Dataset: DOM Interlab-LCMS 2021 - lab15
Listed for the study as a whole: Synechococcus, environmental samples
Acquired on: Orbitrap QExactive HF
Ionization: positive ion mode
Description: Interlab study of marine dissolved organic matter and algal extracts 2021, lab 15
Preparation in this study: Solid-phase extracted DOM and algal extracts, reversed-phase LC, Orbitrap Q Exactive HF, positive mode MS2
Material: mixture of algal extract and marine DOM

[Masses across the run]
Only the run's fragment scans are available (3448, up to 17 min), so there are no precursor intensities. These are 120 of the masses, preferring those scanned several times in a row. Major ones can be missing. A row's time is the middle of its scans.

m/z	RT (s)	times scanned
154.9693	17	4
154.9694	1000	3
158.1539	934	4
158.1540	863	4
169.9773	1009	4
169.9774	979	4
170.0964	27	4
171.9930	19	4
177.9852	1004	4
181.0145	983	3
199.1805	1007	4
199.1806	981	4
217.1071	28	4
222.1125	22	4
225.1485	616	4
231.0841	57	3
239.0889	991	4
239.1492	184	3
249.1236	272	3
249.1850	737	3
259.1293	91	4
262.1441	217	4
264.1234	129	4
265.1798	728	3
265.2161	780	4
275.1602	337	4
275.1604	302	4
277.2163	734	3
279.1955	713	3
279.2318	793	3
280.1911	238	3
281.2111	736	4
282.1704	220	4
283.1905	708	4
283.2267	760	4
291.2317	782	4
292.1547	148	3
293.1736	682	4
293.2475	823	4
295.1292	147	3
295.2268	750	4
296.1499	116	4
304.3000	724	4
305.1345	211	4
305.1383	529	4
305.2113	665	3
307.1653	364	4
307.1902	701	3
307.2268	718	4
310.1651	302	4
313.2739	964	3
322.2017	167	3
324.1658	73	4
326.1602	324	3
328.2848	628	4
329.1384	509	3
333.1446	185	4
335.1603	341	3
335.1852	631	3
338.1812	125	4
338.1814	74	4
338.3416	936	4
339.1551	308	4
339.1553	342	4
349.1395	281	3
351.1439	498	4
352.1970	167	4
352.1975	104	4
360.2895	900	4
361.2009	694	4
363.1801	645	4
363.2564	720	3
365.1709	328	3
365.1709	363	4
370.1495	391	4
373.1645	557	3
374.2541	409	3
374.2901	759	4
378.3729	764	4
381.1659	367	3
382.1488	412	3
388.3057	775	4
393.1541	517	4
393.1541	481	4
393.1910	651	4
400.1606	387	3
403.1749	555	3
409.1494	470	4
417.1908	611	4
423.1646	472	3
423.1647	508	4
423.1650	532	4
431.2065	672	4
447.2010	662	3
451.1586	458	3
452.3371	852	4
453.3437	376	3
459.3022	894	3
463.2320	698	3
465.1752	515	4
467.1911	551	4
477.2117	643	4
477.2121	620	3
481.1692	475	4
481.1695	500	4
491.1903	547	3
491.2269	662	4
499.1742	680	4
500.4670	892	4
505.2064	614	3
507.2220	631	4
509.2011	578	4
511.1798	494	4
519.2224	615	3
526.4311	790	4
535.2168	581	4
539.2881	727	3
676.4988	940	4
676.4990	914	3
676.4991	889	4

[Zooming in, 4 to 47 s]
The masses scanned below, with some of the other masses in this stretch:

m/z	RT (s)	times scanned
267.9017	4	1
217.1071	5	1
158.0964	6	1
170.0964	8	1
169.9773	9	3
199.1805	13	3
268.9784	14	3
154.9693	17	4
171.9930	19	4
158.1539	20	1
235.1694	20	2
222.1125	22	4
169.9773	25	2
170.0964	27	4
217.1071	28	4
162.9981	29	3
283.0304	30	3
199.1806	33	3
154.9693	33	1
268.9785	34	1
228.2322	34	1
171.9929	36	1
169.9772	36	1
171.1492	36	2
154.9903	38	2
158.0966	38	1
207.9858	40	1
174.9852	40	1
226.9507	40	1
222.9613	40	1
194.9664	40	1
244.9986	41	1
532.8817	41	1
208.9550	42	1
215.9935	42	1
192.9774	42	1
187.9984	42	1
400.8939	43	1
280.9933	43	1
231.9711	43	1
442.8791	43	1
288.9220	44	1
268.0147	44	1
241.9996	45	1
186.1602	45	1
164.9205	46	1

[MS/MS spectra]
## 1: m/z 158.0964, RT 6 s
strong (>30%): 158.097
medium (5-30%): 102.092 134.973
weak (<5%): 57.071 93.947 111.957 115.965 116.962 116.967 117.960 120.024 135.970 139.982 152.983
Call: Small ions: 57.071 C4H9+.

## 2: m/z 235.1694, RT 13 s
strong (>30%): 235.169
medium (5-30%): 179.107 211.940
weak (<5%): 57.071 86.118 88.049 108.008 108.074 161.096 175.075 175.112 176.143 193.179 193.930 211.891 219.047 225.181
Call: [M+H]+ of C15H22O2; best candidate, uncertain: Petasol, C=C(C)C1CC2(C)C(=CC1=O)CCC(O)C2C.
Candidates for C15H22O2 [M+H]+, with the chance of each:
Petasol, C=C(C)C1CC2(C)C(=CC1=O)CCC(O)C2C: 0.57
3,5-Ditert-butyl-4-hydroxybenzaldehyde, CC(C)(C)c1cc(C=O)cc(C(C)(C)C)c1O: 0.08
not listed: 0.35
Annotated peaks:
57.071 C4H9+
161.096 C11H13O+ (loss of C4H10O)
175.112 C12H15O+ (loss of C3H8O)
179.107 C11H15O2+ (loss of C4H8)
235.169 C15H23O2+ (precursor)

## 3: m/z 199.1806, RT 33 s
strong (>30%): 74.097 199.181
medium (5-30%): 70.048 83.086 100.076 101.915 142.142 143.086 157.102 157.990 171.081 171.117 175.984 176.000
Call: Ion C11H23N2O+, likely [M+H]+ of C11H22N2O; structure open. Class: Organic carbonic acids and derivatives.
Candidates for C11H22N2O [M+H]+, with the chance of each:
3-cyclohexyl-1,1-diethylurea, CCN(CC)C(=O)NC1CCCCC1: 0.10
not listed: 0.90
Annotated peaks:
74.097 C4H12N+
83.086 C6H11+
100.076 C5H10NO+ (loss of C6H13N)
199.181 C11H23N2O+ (precursor)

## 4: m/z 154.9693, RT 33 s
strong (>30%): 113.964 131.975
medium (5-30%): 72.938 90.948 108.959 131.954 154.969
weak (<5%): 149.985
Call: Likely inorganic or metal-containing ion.

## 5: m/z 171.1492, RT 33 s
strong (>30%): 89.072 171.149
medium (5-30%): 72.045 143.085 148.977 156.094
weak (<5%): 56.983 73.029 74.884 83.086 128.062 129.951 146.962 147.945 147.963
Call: [M+H]+ of C9H18N2O; best candidate, uncertain: 3-Cyclohexyl-1,1-dimethylurea, CN(C)C(=O)NC1CCCCC1.
Candidates for C9H18N2O [M+H]+, with the chance of each:
3-Cyclohexyl-1,1-dimethylurea, CN(C)C(=O)NC1CCCCC1: 0.56
not listed: 0.44
Annotated peaks:
72.045 C3H6NO+ (loss of C6H13N)
83.086 C6H11+ (loss of C3H8N2O)
89.072 C3H9N2O+ (loss of C6H10)
171.149 C9H19N2O+ (precursor)

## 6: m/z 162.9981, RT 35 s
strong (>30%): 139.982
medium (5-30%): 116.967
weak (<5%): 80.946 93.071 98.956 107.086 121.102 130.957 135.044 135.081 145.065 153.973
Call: Likely inorganic or metal-containing ion.

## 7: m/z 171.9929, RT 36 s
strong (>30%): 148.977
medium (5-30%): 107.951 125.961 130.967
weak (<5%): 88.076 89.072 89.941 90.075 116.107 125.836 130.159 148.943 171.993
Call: Likely inorganic or metal-containing ion.

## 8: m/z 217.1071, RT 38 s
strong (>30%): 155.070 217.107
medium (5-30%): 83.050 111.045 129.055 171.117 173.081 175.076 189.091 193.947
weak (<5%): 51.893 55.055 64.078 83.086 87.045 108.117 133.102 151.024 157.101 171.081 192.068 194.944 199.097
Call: Ion C10H17O5+, likely [M+H]+ of C10H16O5; structure open.
Annotated peaks:
83.050 C5H7O+
111.045 C6H7O2+
129.055 C6H9O3+ (loss of C4H8O2)
155.070 C8H11O3+ (loss of C2H6O2)
173.081 C8H13O4+ (loss of C2H4O)
199.097 C10H15O4+ (loss of H2O)
217.107 C10H17O5+ (precursor)

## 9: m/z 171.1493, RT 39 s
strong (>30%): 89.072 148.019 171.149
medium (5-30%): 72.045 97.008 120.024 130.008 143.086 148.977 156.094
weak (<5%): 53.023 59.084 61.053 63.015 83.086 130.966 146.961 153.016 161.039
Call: Ion C9H19N2O+, likely [M+H]+ of C9H18N2O; structure open.

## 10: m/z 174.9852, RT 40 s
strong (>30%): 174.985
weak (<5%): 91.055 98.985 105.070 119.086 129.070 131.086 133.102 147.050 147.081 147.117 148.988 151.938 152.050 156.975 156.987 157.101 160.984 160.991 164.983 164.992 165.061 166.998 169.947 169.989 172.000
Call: Mass differences fit H2O to 156.975.

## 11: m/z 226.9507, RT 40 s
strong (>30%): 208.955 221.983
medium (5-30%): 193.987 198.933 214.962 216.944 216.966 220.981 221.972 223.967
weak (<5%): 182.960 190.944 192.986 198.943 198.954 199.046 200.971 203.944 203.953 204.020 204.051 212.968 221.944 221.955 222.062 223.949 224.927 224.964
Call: Likely salt cluster ion.

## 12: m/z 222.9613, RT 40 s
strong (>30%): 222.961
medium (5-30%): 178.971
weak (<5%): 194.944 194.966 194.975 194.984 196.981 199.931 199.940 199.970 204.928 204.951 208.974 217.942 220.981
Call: Likely inorganic or metal-containing ion.

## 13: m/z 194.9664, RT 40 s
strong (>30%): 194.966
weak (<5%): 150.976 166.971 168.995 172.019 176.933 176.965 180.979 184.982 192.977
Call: Likely inorganic or metal-containing ion.

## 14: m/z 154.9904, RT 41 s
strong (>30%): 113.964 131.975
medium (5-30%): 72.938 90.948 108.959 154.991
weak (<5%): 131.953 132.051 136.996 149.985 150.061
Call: Likely inorganic or metal-containing ion.

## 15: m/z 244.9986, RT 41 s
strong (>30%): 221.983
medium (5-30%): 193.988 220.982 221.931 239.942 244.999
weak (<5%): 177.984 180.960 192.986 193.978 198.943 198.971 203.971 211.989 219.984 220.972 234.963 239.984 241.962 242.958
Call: Likely inorganic or metal-containing ion.

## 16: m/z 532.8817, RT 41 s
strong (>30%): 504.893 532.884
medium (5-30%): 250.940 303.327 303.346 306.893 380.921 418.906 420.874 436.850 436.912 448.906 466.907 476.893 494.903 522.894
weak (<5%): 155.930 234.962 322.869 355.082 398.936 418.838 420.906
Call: Likely inorganic or metal-containing ion.

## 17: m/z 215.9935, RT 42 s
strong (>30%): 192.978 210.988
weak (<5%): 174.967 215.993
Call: Likely inorganic or metal-containing ion.

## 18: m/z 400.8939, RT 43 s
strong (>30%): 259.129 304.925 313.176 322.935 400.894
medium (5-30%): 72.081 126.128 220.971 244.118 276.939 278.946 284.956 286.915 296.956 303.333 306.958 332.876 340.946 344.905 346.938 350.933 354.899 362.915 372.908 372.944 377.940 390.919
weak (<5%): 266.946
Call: Likely inorganic or metal-containing ion.

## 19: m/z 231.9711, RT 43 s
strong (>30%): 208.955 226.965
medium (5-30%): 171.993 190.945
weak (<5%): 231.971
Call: Likely inorganic or metal-containing ion.

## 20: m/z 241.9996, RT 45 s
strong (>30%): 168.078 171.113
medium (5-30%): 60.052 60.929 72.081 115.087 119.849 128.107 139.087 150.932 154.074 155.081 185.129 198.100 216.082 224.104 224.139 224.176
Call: Not annotated.

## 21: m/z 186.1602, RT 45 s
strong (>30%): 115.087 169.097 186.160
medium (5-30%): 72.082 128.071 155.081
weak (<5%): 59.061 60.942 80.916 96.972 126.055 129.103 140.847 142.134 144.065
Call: Ion formula probably C9H20N3O+.

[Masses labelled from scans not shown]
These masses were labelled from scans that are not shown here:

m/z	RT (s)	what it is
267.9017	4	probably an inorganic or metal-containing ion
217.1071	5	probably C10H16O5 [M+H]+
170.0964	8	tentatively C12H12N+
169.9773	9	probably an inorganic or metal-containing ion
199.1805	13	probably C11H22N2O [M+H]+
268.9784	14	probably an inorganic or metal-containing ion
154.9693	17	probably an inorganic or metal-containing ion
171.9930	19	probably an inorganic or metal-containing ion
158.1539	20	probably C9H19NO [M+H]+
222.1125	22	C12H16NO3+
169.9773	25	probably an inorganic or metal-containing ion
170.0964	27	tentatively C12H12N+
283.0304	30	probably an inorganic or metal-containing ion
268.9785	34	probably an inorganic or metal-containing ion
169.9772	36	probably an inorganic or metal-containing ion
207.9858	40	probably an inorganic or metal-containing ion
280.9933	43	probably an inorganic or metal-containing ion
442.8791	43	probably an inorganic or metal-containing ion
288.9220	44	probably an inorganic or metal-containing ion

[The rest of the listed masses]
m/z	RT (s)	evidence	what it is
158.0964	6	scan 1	unassigned
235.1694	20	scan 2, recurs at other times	tentatively Petasol, C15H22O2 [M+H]+ (perhaps background, or a peak's tail)
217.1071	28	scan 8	probably C10H16O5 [M+H]+
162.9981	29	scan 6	probably an inorganic or metal-containing ion
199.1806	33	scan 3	probably C11H22N2O [M+H]+
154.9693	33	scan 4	probably an inorganic or metal-containing ion
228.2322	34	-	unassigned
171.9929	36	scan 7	probably an inorganic or metal-containing ion
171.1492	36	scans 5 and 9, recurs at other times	tentatively 3-Cyclohexyl-1,1-dimethylurea, C9H18N2O [M+H]+ (perhaps background, or a peak's tail)
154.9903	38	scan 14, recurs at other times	probably an inorganic or metal-containing ion (perhaps background, or a peak's tail)
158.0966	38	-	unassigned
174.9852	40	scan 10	unassigned
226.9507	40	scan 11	probably a salt cluster ion
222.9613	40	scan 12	probably an inorganic or metal-containing ion
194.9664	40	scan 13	probably an inorganic or metal-containing ion
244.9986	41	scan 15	probably an inorganic or metal-containing ion
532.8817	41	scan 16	probably an inorganic or metal-containing ion
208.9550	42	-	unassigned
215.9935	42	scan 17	probably an inorganic or metal-containing ion
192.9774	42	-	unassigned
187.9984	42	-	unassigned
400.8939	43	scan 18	probably an inorganic or metal-containing ion
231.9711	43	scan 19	probably an inorganic or metal-containing ion
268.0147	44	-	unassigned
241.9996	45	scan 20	unassigned
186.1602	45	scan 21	tentatively C9H20N3O+
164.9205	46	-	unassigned